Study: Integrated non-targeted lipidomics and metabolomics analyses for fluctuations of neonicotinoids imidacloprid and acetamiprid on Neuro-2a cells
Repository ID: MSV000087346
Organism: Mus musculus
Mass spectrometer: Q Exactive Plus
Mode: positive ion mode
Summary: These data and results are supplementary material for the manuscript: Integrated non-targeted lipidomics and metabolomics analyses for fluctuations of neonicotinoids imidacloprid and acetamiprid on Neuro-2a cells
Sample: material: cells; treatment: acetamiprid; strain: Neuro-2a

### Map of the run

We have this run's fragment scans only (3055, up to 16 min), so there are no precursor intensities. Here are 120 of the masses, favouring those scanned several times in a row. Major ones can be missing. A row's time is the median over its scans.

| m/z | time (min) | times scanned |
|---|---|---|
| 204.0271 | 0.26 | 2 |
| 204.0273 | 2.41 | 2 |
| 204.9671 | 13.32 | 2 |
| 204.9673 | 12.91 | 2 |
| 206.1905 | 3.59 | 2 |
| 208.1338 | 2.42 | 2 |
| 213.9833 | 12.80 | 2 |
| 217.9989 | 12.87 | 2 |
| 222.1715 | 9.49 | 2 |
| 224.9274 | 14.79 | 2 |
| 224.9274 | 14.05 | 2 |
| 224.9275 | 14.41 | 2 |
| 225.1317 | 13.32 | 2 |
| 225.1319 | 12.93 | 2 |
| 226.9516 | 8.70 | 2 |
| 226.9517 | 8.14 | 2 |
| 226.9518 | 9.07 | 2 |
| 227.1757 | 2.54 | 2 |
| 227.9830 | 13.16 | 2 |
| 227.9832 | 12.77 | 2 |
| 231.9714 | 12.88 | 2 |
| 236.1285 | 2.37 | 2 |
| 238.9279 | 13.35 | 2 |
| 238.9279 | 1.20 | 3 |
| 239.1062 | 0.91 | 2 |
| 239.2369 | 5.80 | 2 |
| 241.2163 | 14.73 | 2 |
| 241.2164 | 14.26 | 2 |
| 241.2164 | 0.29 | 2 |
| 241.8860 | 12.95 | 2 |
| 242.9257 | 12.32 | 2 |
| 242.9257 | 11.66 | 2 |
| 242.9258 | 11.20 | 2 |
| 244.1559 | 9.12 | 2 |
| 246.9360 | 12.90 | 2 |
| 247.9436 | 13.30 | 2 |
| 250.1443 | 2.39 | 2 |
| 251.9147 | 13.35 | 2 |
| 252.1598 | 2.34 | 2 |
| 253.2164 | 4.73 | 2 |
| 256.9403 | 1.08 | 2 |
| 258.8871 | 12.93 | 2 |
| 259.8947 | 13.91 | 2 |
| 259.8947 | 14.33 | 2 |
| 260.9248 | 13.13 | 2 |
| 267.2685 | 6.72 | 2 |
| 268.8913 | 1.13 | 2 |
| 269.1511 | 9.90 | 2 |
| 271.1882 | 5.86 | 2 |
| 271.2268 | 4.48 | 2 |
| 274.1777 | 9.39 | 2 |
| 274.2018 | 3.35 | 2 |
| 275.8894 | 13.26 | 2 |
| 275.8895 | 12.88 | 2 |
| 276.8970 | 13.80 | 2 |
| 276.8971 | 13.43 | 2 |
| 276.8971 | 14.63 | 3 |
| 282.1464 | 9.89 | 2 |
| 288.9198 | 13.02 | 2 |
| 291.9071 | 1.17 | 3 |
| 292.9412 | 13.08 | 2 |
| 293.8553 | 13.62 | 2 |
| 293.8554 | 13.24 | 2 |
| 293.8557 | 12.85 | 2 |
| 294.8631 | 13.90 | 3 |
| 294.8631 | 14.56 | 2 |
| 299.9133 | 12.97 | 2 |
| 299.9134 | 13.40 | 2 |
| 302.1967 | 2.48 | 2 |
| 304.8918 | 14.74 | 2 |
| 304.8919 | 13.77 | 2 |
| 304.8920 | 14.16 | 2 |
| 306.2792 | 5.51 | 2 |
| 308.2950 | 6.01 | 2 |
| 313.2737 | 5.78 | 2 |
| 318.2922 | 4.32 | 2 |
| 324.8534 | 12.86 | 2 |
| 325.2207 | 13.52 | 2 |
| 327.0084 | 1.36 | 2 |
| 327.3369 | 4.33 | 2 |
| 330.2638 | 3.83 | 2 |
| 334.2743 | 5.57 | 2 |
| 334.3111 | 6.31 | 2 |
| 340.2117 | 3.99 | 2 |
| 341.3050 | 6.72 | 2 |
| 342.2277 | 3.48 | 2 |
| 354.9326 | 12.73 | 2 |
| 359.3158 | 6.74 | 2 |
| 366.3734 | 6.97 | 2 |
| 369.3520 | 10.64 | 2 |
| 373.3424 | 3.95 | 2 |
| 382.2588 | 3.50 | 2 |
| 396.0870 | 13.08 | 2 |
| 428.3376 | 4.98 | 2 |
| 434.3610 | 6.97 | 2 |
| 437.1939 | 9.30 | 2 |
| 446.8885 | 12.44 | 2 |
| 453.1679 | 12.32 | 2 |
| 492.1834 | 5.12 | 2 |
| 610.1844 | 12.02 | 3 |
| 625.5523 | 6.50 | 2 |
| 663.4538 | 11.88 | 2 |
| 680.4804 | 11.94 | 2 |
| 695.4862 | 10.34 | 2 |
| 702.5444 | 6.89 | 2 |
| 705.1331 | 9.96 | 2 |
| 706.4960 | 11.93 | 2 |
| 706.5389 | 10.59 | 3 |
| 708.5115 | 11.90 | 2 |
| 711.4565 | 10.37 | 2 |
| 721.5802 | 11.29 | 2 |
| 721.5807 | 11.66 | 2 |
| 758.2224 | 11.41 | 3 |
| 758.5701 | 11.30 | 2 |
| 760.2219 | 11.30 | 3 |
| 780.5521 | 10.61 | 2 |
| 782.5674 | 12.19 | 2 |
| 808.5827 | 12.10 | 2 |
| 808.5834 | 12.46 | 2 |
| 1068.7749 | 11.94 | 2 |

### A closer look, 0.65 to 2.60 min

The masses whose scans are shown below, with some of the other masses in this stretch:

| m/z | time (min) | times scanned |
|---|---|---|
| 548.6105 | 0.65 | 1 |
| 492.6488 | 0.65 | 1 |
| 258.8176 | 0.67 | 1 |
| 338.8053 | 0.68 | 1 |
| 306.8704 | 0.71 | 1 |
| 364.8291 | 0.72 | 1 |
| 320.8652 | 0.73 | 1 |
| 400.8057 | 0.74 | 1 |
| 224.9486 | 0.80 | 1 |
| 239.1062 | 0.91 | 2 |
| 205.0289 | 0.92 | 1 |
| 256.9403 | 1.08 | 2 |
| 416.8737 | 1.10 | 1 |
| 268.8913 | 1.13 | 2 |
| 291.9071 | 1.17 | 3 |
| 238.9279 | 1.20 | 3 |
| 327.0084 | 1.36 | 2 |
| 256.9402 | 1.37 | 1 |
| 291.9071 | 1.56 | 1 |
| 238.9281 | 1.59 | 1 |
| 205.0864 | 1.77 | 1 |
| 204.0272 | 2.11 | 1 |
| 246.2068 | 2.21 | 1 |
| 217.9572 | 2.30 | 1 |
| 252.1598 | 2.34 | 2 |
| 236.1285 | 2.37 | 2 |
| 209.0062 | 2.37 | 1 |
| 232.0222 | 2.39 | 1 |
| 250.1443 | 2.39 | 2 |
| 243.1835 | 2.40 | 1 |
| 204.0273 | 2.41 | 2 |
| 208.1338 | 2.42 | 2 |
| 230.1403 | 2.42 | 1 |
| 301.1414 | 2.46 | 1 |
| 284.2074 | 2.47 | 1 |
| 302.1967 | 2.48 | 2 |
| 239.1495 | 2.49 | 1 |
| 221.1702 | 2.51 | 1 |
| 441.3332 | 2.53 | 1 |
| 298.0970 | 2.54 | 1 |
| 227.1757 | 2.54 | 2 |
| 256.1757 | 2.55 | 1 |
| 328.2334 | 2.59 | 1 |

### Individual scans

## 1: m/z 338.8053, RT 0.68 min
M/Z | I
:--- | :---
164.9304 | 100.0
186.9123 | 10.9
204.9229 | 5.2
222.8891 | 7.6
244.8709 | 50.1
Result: Reads as inorganic or metal-containing ion. (p = 0.80)

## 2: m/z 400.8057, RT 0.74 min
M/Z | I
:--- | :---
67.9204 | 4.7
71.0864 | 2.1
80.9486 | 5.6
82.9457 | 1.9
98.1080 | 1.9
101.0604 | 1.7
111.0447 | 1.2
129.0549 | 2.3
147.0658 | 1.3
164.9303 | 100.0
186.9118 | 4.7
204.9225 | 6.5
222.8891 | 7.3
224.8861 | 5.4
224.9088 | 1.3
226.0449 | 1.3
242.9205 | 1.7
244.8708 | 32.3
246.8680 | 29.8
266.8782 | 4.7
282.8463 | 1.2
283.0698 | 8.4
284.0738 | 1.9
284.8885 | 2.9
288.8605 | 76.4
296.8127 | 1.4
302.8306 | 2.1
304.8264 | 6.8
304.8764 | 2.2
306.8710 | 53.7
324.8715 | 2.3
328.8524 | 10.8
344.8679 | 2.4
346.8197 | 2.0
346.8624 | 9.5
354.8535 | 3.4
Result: Reads as inorganic or metal-containing ion. (p = 0.80)

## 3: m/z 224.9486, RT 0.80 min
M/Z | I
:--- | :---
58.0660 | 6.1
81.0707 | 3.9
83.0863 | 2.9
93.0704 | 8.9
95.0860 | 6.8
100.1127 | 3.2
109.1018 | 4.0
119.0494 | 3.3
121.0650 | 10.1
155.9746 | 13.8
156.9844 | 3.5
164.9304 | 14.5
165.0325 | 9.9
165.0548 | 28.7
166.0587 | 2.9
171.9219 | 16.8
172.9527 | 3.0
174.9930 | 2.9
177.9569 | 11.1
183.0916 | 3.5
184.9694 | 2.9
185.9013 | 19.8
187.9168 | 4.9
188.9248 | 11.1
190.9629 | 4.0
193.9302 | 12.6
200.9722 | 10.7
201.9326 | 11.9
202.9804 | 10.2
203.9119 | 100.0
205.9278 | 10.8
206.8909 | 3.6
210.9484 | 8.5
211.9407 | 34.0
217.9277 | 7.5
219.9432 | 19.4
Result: Reads as inorganic or metal-containing ion. (p = 0.65)

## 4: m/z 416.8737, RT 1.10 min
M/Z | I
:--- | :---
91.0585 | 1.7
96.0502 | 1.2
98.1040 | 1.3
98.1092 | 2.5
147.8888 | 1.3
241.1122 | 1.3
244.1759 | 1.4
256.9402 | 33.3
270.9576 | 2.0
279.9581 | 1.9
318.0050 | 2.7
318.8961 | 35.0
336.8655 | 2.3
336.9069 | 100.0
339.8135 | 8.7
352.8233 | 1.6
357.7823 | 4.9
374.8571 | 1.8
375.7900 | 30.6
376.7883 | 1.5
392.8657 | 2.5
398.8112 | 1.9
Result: Reads as inorganic or metal-containing ion. (p = 0.80)

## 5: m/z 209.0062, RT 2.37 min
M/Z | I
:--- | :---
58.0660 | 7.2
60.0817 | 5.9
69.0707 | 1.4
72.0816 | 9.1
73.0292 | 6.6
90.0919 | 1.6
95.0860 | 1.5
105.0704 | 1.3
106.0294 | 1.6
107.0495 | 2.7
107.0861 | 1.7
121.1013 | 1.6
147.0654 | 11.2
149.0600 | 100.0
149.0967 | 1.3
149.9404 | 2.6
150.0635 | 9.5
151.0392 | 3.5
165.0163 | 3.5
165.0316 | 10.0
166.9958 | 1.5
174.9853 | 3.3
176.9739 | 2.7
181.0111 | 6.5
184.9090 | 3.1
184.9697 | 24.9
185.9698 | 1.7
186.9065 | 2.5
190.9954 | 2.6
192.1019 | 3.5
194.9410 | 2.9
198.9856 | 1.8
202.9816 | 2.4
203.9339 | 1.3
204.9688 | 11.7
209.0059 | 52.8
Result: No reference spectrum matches. Formula: undetermined. Fragments with one fitting formula: 73.0292 C3H5O2+.

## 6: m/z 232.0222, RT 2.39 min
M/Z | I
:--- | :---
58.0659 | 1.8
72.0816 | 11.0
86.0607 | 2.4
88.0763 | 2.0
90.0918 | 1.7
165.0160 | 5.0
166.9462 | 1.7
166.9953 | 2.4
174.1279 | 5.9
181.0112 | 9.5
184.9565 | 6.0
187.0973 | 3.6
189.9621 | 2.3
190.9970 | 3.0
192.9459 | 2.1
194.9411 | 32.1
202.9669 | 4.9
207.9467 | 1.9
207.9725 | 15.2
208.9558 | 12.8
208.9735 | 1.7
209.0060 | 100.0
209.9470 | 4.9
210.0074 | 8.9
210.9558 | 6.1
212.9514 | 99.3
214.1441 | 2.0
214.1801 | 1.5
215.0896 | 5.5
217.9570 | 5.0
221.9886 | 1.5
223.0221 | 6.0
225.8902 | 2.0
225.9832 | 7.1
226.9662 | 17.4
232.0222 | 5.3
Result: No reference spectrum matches. Formula: undetermined.

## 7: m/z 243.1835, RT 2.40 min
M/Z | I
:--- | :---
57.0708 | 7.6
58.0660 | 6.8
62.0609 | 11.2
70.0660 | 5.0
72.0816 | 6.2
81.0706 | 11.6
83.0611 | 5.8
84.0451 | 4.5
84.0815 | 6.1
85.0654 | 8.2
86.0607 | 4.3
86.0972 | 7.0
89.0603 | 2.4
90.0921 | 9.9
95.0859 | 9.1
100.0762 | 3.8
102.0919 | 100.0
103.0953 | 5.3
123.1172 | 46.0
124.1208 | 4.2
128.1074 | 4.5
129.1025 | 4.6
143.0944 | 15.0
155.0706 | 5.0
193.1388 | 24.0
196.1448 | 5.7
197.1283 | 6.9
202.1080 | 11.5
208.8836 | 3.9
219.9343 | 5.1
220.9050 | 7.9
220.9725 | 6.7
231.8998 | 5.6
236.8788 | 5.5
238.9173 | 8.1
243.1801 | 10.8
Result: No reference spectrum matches. Formula: undetermined. Fragments with one fitting formula: 123.1172 C9H15+, 102.0919 C5H12NO+, 95.0859 C7H11+, 90.0921 C4H12NO+, 86.0972 C5H12N+, 84.0815 C5H10N+, 83.0611 C4H7N2+, 81.0706 C6H9+, 72.0816 C4H10N+, 62.0609 C2H8NO+, 58.0660 C3H8N+.

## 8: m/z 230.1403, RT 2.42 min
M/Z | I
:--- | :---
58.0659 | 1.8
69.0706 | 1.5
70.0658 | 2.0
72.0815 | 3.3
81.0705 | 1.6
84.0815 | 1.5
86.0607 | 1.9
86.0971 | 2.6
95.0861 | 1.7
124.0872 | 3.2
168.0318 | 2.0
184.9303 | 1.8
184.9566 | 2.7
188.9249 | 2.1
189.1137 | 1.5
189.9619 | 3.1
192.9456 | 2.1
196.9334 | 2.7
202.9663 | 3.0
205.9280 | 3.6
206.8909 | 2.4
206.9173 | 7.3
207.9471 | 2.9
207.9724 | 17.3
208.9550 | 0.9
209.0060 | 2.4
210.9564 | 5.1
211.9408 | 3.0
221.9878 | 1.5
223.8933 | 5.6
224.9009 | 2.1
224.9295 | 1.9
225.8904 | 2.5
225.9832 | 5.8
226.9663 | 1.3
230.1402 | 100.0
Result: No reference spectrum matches. Formula: undetermined. Fragments with one fitting formula: 124.0872 C6H10N3+, 95.0861 C7H11+, 86.0971 C5H12N+, 86.0607 C4H8NO+, 84.0815 C5H10N+, 81.0705 C6H9+, 72.0815 C4H10N+, 70.0658 C4H8N+, 69.0706 C5H9+, 58.0659 C3H8N+. Possible markers: 86.0971 (leucine or isoleucine immonium).

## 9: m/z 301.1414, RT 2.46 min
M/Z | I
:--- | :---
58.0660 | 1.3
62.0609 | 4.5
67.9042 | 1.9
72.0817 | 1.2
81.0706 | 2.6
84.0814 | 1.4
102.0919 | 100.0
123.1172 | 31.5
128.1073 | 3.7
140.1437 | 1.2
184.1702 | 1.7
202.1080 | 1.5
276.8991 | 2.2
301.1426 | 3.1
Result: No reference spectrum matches. Formula: undetermined. Fragments with one fitting formula: 123.1172 C9H15+, 102.0919 C5H12NO+.

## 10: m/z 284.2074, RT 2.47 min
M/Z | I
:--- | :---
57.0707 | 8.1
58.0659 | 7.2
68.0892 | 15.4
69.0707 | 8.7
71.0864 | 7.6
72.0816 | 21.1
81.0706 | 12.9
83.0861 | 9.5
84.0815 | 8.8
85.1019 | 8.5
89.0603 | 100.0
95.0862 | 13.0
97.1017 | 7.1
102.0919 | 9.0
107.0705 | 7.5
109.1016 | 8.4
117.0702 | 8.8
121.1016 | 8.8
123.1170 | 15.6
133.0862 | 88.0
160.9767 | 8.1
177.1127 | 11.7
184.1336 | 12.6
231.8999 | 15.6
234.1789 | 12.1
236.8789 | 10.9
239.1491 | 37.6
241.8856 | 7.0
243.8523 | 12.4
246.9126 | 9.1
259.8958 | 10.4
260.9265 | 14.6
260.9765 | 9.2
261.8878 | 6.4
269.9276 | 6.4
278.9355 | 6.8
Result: The ion is C12H30NO6+. (p = 0.94). Class: Organooxygen compounds. A better scan would help confirm this.
Peak assignments: 57.0707 C4H9+ | 69.0707 C5H9+ | 71.0864 C5H11+ | 81.0706 C6H9+ | 83.0861 C6H11+ | 85.1019 C6H13+ | 89.0603 C4H9O2+ | 95.0862 C7H11+ | 97.1017 C7H13+ | 107.0705 C4H11O3+ | 109.1016 C8H13+ | 117.0702 C9H9+ | 121.1016 C9H13+ | 123.1170 C9H15+ | 133.0862 C6H13O3+ | 184.1336 C10H18NO2+ | 239.1491 C10H23O6+ (C2H7N lost)

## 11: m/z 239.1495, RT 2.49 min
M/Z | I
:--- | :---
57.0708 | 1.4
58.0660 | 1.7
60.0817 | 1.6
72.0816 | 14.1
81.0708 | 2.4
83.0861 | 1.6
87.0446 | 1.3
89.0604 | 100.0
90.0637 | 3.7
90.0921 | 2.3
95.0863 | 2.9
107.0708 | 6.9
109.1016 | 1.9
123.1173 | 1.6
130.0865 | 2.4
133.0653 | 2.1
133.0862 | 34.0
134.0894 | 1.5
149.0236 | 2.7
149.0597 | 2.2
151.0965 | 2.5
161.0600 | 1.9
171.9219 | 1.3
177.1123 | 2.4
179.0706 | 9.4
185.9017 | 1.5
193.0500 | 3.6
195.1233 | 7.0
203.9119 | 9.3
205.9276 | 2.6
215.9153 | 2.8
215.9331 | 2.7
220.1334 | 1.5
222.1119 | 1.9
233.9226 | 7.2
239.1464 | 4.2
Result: [M+H]+ of C10H22O6; a weak lead is pentaethylene glycol, OCCOCCOCCOCCOCCO or something close to it. (p = 0.58).
Peak assignments: 89.0604 C4H9O2+ | 107.0708 C4H11O3+ | 133.0862 C6H13O3+ | 195.1233 C8H19O5+ (C2H4O lost)
Ranked candidates for C10H22O6 [M+H]+: pentaethylene glycol, OCCOCCOCCOCCOCCO (45%) | 2-[2-[1-[2-(2-hydroxyethoxy)ethoxy]ethoxy]ethoxy]ethanol, CC(OCCOCCO)OCCOCCO (5%) | none of these (50%)

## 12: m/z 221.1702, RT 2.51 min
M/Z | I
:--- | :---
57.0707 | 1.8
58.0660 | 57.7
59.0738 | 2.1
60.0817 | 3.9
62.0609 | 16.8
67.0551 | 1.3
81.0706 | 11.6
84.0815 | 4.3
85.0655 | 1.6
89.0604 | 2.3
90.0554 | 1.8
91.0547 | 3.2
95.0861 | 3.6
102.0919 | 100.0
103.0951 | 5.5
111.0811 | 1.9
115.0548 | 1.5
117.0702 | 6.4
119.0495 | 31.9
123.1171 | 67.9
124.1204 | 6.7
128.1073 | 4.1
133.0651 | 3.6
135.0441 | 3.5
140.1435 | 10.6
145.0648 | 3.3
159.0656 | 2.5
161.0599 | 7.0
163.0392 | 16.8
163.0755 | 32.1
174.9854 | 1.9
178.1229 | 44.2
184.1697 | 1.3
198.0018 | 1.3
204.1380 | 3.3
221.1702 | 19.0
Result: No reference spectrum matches. Formula: undetermined. Fragments with one fitting formula: 102.0919 C5H12NO+, 62.0609 C2H8NO+.

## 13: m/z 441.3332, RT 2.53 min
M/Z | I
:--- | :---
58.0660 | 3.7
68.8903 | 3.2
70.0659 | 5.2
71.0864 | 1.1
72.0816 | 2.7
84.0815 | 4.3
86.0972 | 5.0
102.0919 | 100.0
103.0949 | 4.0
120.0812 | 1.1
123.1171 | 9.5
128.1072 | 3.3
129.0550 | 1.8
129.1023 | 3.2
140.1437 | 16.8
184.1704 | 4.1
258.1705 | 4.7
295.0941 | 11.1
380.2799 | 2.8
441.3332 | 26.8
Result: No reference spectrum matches. Tentative formulas, best first: C24H45N2O5+, score 0.71. If C24H45N2O5+: fragments: 258.1705 C13H24NO4+, 184.1704 C11H22NO+, 140.1437 C9H18N+, 123.1171 C9H15+, 102.0919 C5H12NO+, 86.0972 C5H12N+, 84.0815 C5H10N+, 70.0659 C4H8N+.

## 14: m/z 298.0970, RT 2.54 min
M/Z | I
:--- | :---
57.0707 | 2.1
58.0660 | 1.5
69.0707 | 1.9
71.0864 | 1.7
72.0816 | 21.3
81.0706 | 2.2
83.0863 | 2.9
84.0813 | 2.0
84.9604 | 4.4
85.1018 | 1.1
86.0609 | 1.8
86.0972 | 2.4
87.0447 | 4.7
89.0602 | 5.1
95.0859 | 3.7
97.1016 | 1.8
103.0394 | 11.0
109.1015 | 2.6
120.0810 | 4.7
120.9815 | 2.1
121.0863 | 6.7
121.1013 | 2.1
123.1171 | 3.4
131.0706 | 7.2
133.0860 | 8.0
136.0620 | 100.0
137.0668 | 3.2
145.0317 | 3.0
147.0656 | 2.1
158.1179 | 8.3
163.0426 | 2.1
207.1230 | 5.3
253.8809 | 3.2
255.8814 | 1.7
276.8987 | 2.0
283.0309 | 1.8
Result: Tentatively 5'-methylthioadenosine, CSCC1OC(n2cnc3c(N)ncnc32)C(O)C1O (C11H15N5O3S, [M+H]+). (p = 0.63). Class: 5'-deoxyribonucleosides.
Peak assignments: 72.0816 C4H10N+ | 87.0447 C4H7O2+ | 103.0394 C4H7O3+ | 120.0810 C8H10N+ | 121.0863 C5H13O3+ | 131.0706 C6H11O3+ | 136.0620 C5H6N5+
Ranked candidates for C11H15N5O3S [M+H]+: 5'-methylthioadenosine, CSCC1OC(n2cnc3c(N)ncnc32)C(O)C1O (63%) | CSCC1OCC(O)(n2cnc3c(N)ncnc32)C1O (4%) | none of these (33%)

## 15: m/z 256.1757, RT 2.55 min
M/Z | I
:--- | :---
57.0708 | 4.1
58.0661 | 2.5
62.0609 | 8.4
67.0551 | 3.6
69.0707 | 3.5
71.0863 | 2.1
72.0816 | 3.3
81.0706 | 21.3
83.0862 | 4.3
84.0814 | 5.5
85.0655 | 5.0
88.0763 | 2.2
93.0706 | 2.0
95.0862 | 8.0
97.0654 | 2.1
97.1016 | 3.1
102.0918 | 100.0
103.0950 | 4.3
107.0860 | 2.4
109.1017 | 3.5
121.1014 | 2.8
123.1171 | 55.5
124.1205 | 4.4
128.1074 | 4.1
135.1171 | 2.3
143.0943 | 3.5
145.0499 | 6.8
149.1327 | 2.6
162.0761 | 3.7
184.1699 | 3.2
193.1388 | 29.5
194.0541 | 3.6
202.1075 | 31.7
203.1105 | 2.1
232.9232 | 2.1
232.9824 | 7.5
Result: Best ion formula, uncertain: C10H26NO6+. Another ion of the same compound would help confirm this. (p = 0.88).
Peak assignments: 57.0708 C4H9+ | 81.0706 C6H9+ | 83.0862 C6H11+ | 85.0655 C5H9O+ | 95.0862 C7H11+ | 123.1171 C9H15+

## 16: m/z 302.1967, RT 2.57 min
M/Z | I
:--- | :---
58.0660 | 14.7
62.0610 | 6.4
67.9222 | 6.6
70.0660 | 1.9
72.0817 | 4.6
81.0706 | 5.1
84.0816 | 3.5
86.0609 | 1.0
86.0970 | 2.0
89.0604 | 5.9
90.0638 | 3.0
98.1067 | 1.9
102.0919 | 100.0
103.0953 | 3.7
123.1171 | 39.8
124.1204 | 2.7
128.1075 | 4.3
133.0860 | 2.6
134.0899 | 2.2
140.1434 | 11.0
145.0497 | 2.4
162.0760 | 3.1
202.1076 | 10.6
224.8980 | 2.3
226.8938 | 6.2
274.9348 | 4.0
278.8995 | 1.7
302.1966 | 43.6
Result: Tentatively CC1(C)CC(OC(=O)CCC(=O)O)CC(C)(C)N1CCO (C15H27NO5, [M+H]+). (p = 0.61).
Peak assignments: 58.0660 C3H8N+ | 62.0610 C2H8NO+ | 72.0817 C4H10N+ | 81.0706 C6H9+ | 89.0604 C4H9O2+ | 102.0919 C5H12NO+ | 123.1171 C9H15+ | 128.1075 C7H14NO+ | 140.1434 C9H18N+ | 202.1076 C9H16NO4+ | 302.1966 C15H28NO5+ (precursor)
Ranked candidates for C15H27NO5 [M+H]+: CC1(C)CC(OC(=O)CCC(=O)O)CC(C)(C)N1CCO (61%) | CC1(C)CC(O)CC(C)(C)N1CCOC(=O)CCC(=O)O (5%) | CCON1C(C)(C)CC(OC(=O)CCC(=O)O)CC1(C)C (4%) | CC(O)N1C(C)(C)CC(OC(=O)CCC(=O)O)CC1(C)C (3%) | none of these (27%)

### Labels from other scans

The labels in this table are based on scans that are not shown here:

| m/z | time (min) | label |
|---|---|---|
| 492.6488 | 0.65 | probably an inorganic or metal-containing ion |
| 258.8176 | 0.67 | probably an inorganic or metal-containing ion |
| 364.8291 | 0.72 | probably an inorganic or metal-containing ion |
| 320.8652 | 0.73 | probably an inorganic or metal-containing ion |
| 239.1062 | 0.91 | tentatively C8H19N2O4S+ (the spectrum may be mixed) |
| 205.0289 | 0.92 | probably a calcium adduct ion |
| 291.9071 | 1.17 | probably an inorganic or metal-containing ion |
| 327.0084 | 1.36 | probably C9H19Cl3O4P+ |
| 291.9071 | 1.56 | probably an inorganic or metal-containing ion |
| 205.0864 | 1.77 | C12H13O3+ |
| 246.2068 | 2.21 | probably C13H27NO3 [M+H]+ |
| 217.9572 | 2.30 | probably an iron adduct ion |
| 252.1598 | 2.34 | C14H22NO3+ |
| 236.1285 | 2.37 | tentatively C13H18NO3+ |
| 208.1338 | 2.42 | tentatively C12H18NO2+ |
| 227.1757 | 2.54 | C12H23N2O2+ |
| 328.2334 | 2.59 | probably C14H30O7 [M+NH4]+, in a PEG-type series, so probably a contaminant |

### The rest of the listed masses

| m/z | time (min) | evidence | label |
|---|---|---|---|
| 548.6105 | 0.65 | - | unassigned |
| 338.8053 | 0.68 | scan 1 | probably an inorganic or metal-containing ion |
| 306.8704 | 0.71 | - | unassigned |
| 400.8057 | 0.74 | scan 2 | probably an inorganic or metal-containing ion |
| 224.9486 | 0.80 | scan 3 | probably an inorganic or metal-containing ion |
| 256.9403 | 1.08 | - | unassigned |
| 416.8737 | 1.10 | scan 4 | probably an inorganic or metal-containing ion |
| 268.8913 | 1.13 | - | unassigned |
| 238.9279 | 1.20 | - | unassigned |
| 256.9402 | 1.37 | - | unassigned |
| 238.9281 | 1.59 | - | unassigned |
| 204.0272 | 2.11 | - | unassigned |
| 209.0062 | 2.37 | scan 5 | unassigned |
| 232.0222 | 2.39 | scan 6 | unassigned |
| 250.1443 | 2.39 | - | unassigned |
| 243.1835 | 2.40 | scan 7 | unassigned |
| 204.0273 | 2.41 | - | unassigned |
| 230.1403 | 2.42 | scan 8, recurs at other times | unassigned (perhaps background, or a peak's tail) |
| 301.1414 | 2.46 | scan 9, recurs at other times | unassigned (perhaps background, or a peak's tail) |
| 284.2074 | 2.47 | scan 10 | probably C12H30NO6+, in a PEG-type series, so probably a contaminant |
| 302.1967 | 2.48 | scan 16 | tentatively CC1(C)CC(OC(=O)CCC(=O)O)CC(C)(C)N1CCO, C15H27NO5 [M+H]+, usually a lab contaminant |
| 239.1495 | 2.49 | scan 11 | tentatively pentaethylene glycol or an isomer, C10H22O6 [M+H]+, usually a lab contaminant |
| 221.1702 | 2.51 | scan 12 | unassigned |
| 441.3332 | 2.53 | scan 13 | unassigned |
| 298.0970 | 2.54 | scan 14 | tentatively 5'-methylthioadenosine, C11H15N5O3S [M+H]+ |
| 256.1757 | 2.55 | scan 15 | tentatively C10H26NO6+, in a PEG-type series, so probably a contaminant |